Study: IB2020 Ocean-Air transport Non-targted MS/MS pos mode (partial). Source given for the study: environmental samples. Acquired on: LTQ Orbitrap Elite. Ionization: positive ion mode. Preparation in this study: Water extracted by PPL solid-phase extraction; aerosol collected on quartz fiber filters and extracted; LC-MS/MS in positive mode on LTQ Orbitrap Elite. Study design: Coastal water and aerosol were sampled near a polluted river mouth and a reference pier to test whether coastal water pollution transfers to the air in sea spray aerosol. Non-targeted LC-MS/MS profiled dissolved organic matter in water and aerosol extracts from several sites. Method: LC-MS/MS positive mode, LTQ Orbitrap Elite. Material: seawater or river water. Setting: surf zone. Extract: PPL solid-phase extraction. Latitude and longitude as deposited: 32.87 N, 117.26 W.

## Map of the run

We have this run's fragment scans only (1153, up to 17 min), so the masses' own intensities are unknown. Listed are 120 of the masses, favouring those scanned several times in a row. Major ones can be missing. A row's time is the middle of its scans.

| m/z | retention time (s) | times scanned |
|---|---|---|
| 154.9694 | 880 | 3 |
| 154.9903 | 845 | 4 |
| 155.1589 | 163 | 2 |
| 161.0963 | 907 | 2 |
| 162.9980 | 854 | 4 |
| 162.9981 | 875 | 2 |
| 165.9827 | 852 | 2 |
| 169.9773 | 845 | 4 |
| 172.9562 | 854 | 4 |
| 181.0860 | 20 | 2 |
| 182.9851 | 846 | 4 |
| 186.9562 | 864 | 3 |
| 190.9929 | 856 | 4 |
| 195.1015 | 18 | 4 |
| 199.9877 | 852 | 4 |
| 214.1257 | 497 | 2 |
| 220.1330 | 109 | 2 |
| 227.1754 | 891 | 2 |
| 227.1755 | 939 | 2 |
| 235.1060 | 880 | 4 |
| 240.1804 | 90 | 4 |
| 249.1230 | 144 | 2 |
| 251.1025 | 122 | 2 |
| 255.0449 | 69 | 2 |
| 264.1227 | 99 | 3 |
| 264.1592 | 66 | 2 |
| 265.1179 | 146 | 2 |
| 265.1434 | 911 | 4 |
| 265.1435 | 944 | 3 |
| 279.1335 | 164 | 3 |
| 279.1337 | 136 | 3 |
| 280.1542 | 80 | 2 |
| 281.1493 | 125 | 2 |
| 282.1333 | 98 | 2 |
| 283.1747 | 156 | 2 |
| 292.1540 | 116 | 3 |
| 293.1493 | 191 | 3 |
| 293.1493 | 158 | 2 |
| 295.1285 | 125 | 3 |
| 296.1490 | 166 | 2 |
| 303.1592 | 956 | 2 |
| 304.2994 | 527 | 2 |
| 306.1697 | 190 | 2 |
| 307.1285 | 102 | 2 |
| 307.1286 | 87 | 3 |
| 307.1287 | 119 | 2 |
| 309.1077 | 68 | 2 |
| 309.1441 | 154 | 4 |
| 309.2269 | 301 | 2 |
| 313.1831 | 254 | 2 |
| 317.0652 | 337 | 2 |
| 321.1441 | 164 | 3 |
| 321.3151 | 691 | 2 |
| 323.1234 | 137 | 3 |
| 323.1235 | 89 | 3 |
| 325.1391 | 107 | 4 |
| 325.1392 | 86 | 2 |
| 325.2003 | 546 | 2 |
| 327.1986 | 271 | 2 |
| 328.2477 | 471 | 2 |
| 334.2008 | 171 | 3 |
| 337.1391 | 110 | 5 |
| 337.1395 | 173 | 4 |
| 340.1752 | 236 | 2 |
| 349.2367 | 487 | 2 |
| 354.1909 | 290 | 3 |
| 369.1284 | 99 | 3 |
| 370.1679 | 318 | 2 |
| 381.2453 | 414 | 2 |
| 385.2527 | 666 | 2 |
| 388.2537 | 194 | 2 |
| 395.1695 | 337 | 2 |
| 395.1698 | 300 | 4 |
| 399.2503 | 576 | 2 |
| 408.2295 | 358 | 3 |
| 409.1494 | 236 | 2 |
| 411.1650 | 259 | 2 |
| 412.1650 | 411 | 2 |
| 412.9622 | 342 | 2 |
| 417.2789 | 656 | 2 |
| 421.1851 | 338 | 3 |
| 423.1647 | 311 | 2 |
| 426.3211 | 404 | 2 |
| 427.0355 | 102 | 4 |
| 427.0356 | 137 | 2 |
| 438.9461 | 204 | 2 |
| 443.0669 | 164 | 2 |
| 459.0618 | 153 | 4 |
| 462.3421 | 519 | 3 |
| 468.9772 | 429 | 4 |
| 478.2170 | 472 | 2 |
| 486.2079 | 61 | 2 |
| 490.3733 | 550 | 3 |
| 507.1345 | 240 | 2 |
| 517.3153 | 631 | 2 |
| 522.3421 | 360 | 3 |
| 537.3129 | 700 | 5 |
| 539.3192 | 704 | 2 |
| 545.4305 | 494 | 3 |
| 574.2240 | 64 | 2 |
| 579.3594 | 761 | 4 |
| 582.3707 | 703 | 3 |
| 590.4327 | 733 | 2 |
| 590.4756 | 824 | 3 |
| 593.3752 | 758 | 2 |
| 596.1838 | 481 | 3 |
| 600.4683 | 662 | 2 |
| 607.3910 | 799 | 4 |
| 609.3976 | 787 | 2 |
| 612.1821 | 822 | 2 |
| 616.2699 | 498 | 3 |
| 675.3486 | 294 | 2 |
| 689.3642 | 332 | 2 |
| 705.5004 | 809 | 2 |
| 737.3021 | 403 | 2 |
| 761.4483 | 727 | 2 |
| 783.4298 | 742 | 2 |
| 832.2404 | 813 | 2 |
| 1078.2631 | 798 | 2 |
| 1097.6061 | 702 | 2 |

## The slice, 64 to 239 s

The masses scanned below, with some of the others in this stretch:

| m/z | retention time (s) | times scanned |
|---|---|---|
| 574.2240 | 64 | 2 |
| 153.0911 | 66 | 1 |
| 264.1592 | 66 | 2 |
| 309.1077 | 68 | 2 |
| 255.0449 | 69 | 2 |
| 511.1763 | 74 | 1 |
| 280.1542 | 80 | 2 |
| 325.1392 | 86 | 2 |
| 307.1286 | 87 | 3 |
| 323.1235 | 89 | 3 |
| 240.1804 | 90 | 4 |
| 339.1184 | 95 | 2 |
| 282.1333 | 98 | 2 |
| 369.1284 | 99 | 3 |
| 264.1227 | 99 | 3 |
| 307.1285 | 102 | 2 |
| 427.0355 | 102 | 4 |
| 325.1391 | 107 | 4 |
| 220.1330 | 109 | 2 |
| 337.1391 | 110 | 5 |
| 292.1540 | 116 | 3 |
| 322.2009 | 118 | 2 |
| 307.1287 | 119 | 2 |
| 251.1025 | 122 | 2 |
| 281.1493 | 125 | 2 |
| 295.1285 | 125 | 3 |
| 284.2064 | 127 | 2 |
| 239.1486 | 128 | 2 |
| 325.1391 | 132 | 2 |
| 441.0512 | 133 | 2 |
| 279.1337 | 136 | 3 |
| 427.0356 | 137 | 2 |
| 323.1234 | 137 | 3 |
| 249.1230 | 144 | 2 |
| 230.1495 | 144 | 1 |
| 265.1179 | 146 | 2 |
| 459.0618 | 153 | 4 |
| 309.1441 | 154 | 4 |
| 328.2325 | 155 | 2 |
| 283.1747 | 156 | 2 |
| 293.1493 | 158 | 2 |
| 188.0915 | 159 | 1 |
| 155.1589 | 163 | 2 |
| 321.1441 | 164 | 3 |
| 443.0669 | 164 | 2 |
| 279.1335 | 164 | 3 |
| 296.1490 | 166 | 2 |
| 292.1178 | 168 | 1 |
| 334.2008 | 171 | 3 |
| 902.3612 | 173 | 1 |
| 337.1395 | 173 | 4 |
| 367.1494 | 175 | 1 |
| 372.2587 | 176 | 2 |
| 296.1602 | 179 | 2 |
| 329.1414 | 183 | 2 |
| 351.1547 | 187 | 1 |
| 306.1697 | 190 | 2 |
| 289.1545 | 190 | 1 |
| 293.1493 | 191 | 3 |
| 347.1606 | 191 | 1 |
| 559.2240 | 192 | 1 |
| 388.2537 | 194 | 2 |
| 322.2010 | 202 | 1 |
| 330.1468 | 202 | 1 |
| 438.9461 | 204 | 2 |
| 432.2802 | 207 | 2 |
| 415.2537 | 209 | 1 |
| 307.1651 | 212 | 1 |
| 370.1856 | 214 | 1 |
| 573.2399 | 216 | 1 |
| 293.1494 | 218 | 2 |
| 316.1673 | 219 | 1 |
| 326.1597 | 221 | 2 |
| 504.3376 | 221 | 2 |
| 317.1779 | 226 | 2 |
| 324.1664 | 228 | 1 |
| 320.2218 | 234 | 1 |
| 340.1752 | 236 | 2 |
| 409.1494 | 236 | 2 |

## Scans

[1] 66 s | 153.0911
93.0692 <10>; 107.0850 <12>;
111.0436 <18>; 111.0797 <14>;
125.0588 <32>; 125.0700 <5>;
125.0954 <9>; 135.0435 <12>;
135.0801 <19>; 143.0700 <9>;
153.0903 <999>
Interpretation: Composition C9H13O2+; not identified further. Confidence 1.00.
Peaks: 153.0903 = C9H13O2+ precursor; 135.0801 = C9H11O+ (loss of H2O); 125.0954 = C8H13O+ (loss of CO); 125.0588 = C7H9O2+ (loss of C2H4); 111.0797 = C7H11O+ (loss of C2H2O); 111.0436 = C6H7O2+ (loss of C3H6); 107.0850 = C8H11+ (loss of CH2O2); 93.0692 = C7H9+ (loss of C2H4O2)

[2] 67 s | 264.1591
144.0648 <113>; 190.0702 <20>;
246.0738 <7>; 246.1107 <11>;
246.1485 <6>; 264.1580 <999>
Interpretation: Best ion formula, uncertain: C15H22NO3+. Confidence 0.68.
Peaks: 264.1580 = C15H22NO3+ precursor; 246.1485 = C15H20NO2+ (loss of H2O); 144.0648 = C6H10NO3+

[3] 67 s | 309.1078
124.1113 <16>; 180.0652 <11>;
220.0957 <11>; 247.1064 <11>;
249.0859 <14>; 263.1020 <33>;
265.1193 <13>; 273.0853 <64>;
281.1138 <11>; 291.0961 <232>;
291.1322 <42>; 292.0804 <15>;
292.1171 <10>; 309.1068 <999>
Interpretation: Composition C14H17N2O6+; not identified further. Confidence 1.00.
Peaks: 309.1068 = C14H17N2O6+ precursor; 292.0804 = C14H14NO6+ (loss of NH3); 291.0961 = C14H15N2O5+ (loss of H2O); 273.0853 = C14H13N2O4+ (loss of 2 H2O); 263.1020 = C13H15N2O4+ (loss of CH2O2); 249.0859 = C12H13N2O4+ (loss of C2H4O2); 247.1064 = C13H15N2O3+ (loss of CH2O3); 220.0957 = C12H14NO3+ (loss of C2H3NO3); 180.0652 = C9H10NO3+; 124.1113 = C8H14N+
Possible structures (probability): Indicaxanthin, O=C([O-])C1=CC(=CC=[N+]2CCCC2C(=O)O)CC(C(=O)O)N1 as [M+H]+, p=0.21; O=C(O)C1=NC(C(=O)O)CC(C=CNC(CCCO)C(=O)O)=C1 as [M+H-H2O]+, p=0.04; none of these, p=0.75

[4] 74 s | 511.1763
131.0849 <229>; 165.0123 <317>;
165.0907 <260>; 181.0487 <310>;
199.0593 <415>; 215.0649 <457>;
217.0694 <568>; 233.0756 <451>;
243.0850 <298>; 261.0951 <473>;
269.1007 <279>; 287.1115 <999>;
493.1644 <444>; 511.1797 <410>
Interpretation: Precursor ion composition C19H22F3N10O4+; no structure assigned.
Peaks: 511.1797 = C19H22F3N10O4+ precursor; 493.1644 = C19H20F3N10O3+ (loss of H2O); 181.0487 = C9H9O4+; 131.0849 = C10H11+

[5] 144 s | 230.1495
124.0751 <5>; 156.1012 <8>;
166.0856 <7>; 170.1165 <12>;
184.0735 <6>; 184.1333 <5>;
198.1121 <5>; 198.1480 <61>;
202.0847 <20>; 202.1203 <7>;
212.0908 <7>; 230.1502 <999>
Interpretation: By mass alone: 170.1165 C9H16NO2+, 156.1012 C8H14NO2+, 124.0751 C7H10NO+. Formula: undetermined. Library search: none.

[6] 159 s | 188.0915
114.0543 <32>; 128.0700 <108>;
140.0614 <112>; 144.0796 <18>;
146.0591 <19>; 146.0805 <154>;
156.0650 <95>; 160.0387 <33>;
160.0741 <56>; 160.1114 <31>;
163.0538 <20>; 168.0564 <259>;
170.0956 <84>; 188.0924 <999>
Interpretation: Best ion formula, uncertain: C8H14NO4+.

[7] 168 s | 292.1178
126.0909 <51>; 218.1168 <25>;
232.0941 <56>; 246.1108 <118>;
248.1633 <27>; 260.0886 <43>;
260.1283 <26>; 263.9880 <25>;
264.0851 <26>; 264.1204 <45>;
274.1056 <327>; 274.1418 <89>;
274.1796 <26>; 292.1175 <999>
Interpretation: Ion C15H18NO5+, likely [M+H]+ of C15H17NO5; structure open. Confidence 0.83.
Peaks: 292.1175 = C15H18NO5+ precursor; 274.1056 = C15H16NO4+ (loss of H2O); 264.0851 = C13H14NO5+ (loss of C2H4); 246.1108 = C14H16NO3+ (loss of CH2O2); 218.1168 = C13H16NO2+ (loss of C2H2O3); 126.0909 = C7H12NO+

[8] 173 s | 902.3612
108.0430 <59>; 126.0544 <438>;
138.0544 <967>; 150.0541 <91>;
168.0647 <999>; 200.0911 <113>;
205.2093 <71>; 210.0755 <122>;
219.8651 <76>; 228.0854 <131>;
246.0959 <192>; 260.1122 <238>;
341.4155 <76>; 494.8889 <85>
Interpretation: By mass alone: 168.0647 C8H10NO3+, 138.0544 C7H8NO2+, 126.0544 C6H8NO2+. Formula: undetermined. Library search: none.

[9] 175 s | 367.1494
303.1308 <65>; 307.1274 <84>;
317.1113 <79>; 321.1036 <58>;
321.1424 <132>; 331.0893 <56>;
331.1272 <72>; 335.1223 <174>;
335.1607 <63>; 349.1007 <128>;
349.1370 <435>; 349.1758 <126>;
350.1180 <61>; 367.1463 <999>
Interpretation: Mass differences fit H2O to 349.1370, CH4O to 335.1223, CH2O2 to 321.1424, C2H4O2 to 307.1274. Ranked ion formulas (unconfirmed): C17H23N2O7+ 0.90. The first would be C17H22N2O7 as [M+H]+. Assuming C17H23N2O7+: peaks explained: 349.1370 C17H21N2O6+, 335.1223 C16H19N2O6+, 331.1272 C17H19N2O5+, 321.1424 C16H21N2O5+, 317.1113 C16H17N2O5+, 307.1274 C15H19N2O5+. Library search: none.

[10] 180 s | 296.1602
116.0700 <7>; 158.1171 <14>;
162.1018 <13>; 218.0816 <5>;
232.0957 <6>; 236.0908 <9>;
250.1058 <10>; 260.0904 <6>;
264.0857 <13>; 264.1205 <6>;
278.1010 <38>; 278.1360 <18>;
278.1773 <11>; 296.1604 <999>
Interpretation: Best ion formula, uncertain: C14H22N3O4+. Another ion of the same compound would help confirm this.

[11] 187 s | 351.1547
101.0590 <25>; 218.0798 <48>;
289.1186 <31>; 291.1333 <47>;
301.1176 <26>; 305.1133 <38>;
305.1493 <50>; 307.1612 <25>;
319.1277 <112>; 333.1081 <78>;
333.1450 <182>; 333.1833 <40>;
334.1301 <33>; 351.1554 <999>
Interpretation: Best ion formula, uncertain: C17H23N2O6+.

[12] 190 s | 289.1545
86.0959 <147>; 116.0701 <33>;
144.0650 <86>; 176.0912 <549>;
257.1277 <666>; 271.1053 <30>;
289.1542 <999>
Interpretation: Best ion formula, uncertain: C16H21N2O3+. Another ion of the same compound would help confirm this. Confidence 0.52.
Peaks: 289.1542 = C16H21N2O3+ precursor; 257.1277 = C15H17N2O2+ (loss of CH4O); 144.0650 = C6H10NO3+; 116.0701 = C5H10NO2+; 86.0959 = C5H12N+

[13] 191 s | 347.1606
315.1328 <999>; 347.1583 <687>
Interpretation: [M+H]+ of C18H22N2O5; a weak lead is COc1cc(-c2nc3c(n2O)C(=O)CC(C)(C)C3)cc(OC)c1OC or something close to it. Confidence 0.51.
Peaks: 347.1583 = C18H23N2O5+ precursor; 315.1328 = C17H19N2O4+ (loss of CH4O)

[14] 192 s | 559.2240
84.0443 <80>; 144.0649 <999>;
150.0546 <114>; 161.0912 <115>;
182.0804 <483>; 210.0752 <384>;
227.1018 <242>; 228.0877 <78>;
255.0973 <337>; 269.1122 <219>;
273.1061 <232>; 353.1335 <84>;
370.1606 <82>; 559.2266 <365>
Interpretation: Ion C23H35N4O12+, likely [M+H]+ of C23H34N4O12; structure open. Confidence 0.87.
Peaks: 559.2266 = C23H35N4O12+ precursor; 353.1335 = C16H21N2O7+; 273.1061 = C11H17N2O6+; 269.1122 = C12H17N2O5+; 255.0973 = C11H15N2O5+; 227.1018 = C10H15N2O4+; 210.0752 = C10H12NO4+; 182.0804 = C9H12NO3+; 161.0912 = C6H13N2O3+; 150.0546 = C8H8NO2+; 144.0649 = C6H10NO3+; 84.0443 = C4H6NO+

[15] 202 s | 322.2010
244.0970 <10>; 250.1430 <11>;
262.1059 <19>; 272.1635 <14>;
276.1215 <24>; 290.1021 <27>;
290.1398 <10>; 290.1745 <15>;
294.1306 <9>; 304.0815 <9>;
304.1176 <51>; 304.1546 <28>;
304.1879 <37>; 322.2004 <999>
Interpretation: Best ion formula, uncertain: C18H28NO4+.

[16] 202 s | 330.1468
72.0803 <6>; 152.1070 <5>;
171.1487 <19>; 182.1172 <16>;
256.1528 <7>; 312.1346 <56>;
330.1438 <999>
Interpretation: Mass differences fit H2O to 312.1346. By mass alone: 171.1487 C9H19N2O+, 72.0803 C4H10N+. Formula: undetermined. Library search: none.

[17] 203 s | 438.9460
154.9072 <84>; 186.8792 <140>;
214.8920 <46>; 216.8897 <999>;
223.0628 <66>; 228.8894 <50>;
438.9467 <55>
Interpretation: Reads as inorganic or metal-containing ion. Confidence 0.80.

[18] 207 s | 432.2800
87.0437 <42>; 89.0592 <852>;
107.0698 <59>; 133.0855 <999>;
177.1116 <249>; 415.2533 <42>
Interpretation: Likely Nonaethylene glycol, OCCOCCOCCOCCOCCOCCOCCOCCOCCO (C18H38O10, [M+NH4]+). Confidence 0.88.
Peaks: 415.2533 = C18H39O10+ (loss of NH3); 177.1116 = C8H17O4+; 133.0855 = C6H13O3+; 107.0698 = C4H11O3+; 89.0592 = C4H9O2+; 87.0437 = C4H7O2+
Possible structures for C18H38O10 [M+NH4]+ (probability): Nonaethylene glycol, OCCOCCOCCOCCOCCOCCOCCOCCOCCO, p=0.88; none of these, p=0.12

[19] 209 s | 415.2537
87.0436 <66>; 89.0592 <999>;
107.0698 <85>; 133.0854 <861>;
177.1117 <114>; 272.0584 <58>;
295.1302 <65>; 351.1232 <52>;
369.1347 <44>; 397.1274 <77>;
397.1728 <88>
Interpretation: Comes out with scan 18, and together they fit one molecule, C18H38O10, as [M+NH4]+ there and [M+H]+ here. [M+H]+ of C18H38O10; best candidate, uncertain: Nonaethylene glycol, OCCOCCOCCOCCOCCOCCOCCOCCOCCO. Confidence 0.60.
Peaks: 177.1117 = C8H17O4+; 133.0854 = C6H13O3+; 107.0698 = C4H11O3+; 89.0592 = C4H9O2+; 87.0436 = C4H7O2+
Possible structures for C18H38O10 [M+H]+ (probability): Nonaethylene glycol, OCCOCCOCCOCCOCCOCCOCCOCCOCCO, p=0.60; none of these, p=0.40

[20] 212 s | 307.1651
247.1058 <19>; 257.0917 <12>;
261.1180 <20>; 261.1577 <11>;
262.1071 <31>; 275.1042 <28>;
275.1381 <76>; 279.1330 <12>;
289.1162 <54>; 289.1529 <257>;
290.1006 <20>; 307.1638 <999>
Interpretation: Ion C16H23N2O4+, likely [M+H]+ of C16H22N2O4; structure open. Confidence 0.86.
Peaks: 307.1638 = C16H23N2O4+ precursor; 289.1529 = C16H21N2O3+ (loss of H2O); 279.1330 = C14H19N2O4+ (loss of C2H4); 275.1381 = C15H19N2O3+ (loss of CH4O); 262.1071 = C14H16NO4+ (loss of C2H7N); 247.1058 = C13H15N2O3+ (loss of C3H8O)

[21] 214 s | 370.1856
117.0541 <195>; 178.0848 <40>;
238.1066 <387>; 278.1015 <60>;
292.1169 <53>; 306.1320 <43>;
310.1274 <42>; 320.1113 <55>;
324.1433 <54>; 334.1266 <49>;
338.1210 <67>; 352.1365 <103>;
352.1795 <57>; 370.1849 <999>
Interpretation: Mass differences fit C2H6O to 324.1433. By mass alone: 117.0541 C5H9O3+. Ranked ion formulas (unconfirmed): C18H28NO7+ 0.39. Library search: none.

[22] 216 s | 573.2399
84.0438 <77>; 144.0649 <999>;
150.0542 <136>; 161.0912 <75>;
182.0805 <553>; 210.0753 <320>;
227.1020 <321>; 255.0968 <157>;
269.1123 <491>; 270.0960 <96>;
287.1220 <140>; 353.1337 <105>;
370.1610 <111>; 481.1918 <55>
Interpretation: Composition C24H37N4O12+; not identified further. Confidence 0.91. Likely class: Carboxylic acids and derivatives.
Peaks: 481.1918 = C21H29N4O9+ (loss of C3H8O3); 370.1610 = C18H26O8+•; 353.1337 = C16H21N2O7+; 287.1220 = C12H19N2O6+; 270.0960 = C12H16NO6+; 269.1123 = C12H17N2O5+; 255.0968 = C11H15N2O5+; 227.1020 = C10H15N2O4+; 210.0753 = C10H12NO4+; 182.0805 = C9H12NO3+; 161.0912 = C6H13N2O3+; 150.0542 = C8H8NO2+; 144.0649 = C6H10NO3+; 84.0438 = C4H6NO+

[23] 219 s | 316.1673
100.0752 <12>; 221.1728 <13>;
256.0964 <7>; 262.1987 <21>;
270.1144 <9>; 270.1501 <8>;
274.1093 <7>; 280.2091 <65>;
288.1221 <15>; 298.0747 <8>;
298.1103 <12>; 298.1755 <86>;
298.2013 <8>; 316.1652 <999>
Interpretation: Best ion formula, uncertain: C16H27ClNO3+. Another ion of the same compound would help confirm this.

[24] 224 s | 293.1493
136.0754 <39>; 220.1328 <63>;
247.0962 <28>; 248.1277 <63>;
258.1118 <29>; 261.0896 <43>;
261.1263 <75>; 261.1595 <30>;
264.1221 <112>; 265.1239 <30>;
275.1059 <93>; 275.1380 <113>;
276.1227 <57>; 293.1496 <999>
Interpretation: Best ion formula, uncertain: C15H21N2O4+. Confidence 0.84.
Peaks: 293.1496 = C15H21N2O4+ precursor; 276.1227 = C15H18NO4+ (loss of NH3); 275.1380 = C15H19N2O3+ (loss of H2O); 264.1221 = C14H18NO4+ (loss of CH3N); 258.1118 = C15H16NO3+ (loss of H2O + NH3); 248.1277 = C14H18NO3+ (loss of CH3NO); 247.0962 = C14H15O4+ (loss of CH6N2); 220.1328 = C13H18NO2+ (loss of C2H3NO2); 136.0754 = C8H10NO+
Possible structures for C15H20N2O4 [M+H]+ (probability): Epiderstatin, CC1CC(C)C(O)=NC1=CC(=O)CC1CC(=O)N=C(O)C1, p=0.17; Bripiodionen, CC(C)C1OC(=C2C(=O)C(CC(N)=O)N=C2O)C=CC1C, p=0.09; none of these, p=0.74

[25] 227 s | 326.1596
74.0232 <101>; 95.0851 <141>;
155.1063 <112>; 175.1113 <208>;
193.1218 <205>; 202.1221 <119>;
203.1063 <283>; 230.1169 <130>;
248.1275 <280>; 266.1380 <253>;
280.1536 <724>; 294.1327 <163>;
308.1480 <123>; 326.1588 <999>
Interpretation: Level 3: related to the [M+H]+ ion of 3-Pyrrolidineacetic acid, 2-carboxy-4-[(1Z,3E,5R)-5-carboxy-1-methyl-1,3-hexadien-1-yl]-, (2S,3S,4S)-, CC(=CC=CC(C)C(=O)O)C1CNC(C(=O)O)C1CC(=O)O, with +CH2 (+14.0157 Da). (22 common, 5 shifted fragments) That gives C16H23NO6 ([M+H]+). Treat the relationship as a lead only.
Peaks: 326.1588 = C16H24NO6+ precursor; 308.1480 = C16H22NO5+ (loss of H2O); 294.1327 = C15H20NO5+ (loss of CH4O); 280.1536 = C15H22NO4+ (loss of CH2O2); 266.1380 = C14H20NO4+ (loss of C2H4O2); 248.1275 = C14H18NO3+ (loss of C2H6O3); 230.1169 = C14H16NO2+; 203.1063 = C13H15O2+; 202.1221 = C13H16NO+; 193.1218 = C12H17O2+; 175.1113 = C12H15O+; 155.1063 = C9H15O2+; 95.0851 = C7H11+

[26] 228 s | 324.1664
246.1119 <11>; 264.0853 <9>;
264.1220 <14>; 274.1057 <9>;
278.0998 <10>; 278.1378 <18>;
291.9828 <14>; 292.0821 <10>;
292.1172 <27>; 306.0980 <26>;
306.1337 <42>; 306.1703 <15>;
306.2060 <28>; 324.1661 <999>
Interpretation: Reads as metal adduct ion. Confidence 0.54.

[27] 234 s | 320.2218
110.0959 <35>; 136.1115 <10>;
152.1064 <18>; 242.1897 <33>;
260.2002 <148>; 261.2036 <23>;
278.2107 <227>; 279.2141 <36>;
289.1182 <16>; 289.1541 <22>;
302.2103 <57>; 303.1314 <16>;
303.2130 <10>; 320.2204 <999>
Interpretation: Ion C19H30NO3+, likely [M+H]+ of C19H29NO3; structure open. Confidence 0.82.
Peaks: 320.2204 = C19H30NO3+ precursor; 302.2103 = C19H28NO2+ (loss of H2O); 278.2107 = C17H28NO2+ (loss of C2H2O); 260.2002 = C17H26NO+ (loss of C2H4O2); 242.1897 = C17H24N+ (loss of C2H6O3); 152.1064 = C9H14NO+; 136.1115 = C9H14N+; 110.0959 = C7H12N+

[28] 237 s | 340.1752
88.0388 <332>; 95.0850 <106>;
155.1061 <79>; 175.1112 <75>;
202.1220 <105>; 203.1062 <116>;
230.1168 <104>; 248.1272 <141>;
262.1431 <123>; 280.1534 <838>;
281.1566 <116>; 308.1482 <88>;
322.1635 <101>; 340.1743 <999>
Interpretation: Ion C17H26NO6+, likely [M+H]+ of C17H25NO6; structure open. Confidence 0.78.
Peaks: 340.1743 = C17H26NO6+ precursor; 322.1635 = C17H24NO5+ (loss of H2O); 308.1482 = C16H22NO5+ (loss of CH4O); 280.1534 = C15H22NO4+ (loss of C2H4O2); 262.1431 = C15H20NO3+ (loss of C2H6O3); 248.1272 = C14H18NO3+ (loss of C3H8O3); 230.1168 = C14H16NO2+; 203.1062 = C13H15O2+; 202.1220 = C13H16NO+; 175.1112 = C12H15O+; 155.1061 = C9H15O2+; 95.0850 = C7H11+; 88.0388 = C3H6NO2+

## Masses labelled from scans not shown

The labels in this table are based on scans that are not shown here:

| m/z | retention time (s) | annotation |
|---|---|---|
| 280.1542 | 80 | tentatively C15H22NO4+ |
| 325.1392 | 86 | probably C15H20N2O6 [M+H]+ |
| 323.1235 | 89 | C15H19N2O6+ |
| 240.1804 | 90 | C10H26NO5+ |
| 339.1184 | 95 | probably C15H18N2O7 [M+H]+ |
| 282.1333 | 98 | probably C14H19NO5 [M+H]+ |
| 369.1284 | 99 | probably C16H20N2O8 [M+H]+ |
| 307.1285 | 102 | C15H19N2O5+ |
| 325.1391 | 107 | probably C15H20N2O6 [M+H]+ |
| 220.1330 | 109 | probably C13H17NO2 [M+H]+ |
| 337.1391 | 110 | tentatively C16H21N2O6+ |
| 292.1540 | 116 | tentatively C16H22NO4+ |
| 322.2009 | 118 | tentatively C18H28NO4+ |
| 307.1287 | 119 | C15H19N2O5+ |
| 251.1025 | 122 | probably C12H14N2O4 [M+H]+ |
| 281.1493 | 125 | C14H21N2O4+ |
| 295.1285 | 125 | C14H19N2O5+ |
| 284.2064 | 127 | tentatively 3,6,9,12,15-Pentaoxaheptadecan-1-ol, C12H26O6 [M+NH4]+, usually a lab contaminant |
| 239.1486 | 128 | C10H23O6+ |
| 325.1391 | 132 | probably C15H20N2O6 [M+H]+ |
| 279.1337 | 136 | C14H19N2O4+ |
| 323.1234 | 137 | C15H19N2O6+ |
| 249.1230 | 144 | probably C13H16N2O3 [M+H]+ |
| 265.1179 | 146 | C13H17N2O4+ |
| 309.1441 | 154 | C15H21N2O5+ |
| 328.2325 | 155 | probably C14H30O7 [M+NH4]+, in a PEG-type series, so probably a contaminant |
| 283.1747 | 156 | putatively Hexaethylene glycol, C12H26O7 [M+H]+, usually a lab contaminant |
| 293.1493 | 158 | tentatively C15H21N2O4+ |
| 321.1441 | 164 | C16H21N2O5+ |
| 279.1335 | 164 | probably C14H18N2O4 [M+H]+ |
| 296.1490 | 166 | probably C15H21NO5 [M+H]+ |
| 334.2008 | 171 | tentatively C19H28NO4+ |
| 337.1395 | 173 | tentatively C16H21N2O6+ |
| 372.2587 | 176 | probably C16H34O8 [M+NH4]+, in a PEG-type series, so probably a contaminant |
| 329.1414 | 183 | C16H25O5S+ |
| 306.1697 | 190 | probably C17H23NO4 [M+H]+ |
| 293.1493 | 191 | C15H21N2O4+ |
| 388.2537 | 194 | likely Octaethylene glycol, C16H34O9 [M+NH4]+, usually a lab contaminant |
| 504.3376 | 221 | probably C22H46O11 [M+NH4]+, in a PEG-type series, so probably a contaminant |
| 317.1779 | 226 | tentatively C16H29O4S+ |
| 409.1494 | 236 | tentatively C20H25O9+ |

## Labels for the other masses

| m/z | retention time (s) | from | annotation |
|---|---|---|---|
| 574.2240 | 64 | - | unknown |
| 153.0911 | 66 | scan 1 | C9H13O2+ |
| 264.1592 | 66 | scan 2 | tentatively C15H22NO3+ |
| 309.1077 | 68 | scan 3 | C14H17N2O6+ |
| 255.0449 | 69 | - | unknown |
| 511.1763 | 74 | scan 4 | C19H22F3N10O4+ |
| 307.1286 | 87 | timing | probably [M+H-H2O]+ of the molecule that gives 325.1392 (C15H20N2O6) |
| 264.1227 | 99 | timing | probably [M+H-H2O]+ of the molecule that gives 282.1333 (C14H19NO5) |
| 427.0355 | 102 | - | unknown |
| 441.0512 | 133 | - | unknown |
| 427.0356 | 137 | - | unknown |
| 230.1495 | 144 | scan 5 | unknown |
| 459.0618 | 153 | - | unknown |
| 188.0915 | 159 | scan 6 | tentatively C8H14NO4+ |
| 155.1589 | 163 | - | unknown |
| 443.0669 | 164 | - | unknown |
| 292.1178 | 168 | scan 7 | probably C15H17NO5 [M+H]+ |
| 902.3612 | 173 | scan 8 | unknown |
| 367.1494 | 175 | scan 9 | unknown |
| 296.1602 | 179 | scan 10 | tentatively C14H22N3O4+ |
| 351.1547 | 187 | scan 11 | tentatively C17H23N2O6+ |
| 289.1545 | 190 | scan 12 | tentatively C16H21N2O3+ |
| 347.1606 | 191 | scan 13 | tentatively COc1cc(-c2nc3c(n2O)C(=O)CC(C)(C)C3)cc(OC)c1OC or an isomer, C18H22N2O5 [M+H]+ |
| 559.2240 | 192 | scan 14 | probably C23H34N4O12 [M+H]+ |
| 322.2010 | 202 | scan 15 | tentatively C18H28NO4+ |
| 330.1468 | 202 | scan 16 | unknown |
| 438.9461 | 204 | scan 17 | probably an inorganic or metal-containing ion |
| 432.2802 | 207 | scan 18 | likely Nonaethylene glycol, C18H38O10 [M+NH4]+, usually a lab contaminant |
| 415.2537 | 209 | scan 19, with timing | probably [M+H]+ of the molecule that gives 432.2802 (likely Nonaethylene glycol), usually a lab contaminant |
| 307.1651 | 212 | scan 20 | probably C16H22N2O4 [M+H]+ |
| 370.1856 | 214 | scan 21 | unknown |
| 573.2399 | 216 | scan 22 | C24H37N4O12+ |
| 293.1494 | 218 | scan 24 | tentatively C15H21N2O4+ |
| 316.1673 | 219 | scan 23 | tentatively C16H27ClNO3+ |
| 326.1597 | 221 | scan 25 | probably C16H23NO6 [M+H]+ |
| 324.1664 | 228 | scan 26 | probably a metal adduct ion |
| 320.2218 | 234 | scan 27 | probably C19H29NO3 [M+H]+ |
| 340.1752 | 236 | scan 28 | probably C17H25NO6 [M+H]+ |

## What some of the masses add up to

- At 86 s, 2 masses probably come from one molecule, C15H20N2O6: 325.1392 [M+H]+ and 307.1286 [M+H-H2O]+.
- At 98 s, 2 masses probably come from one molecule, C14H19NO5: 282.1333 [M+H]+ and 264.1227 [M+H-H2O]+.
- At 207 s, 2 masses probably come from one molecule, likely Nonaethylene glycol (C18H38O10), usually a lab contaminant: 432.2802 [M+NH4]+ and 415.2537 [M+H]+.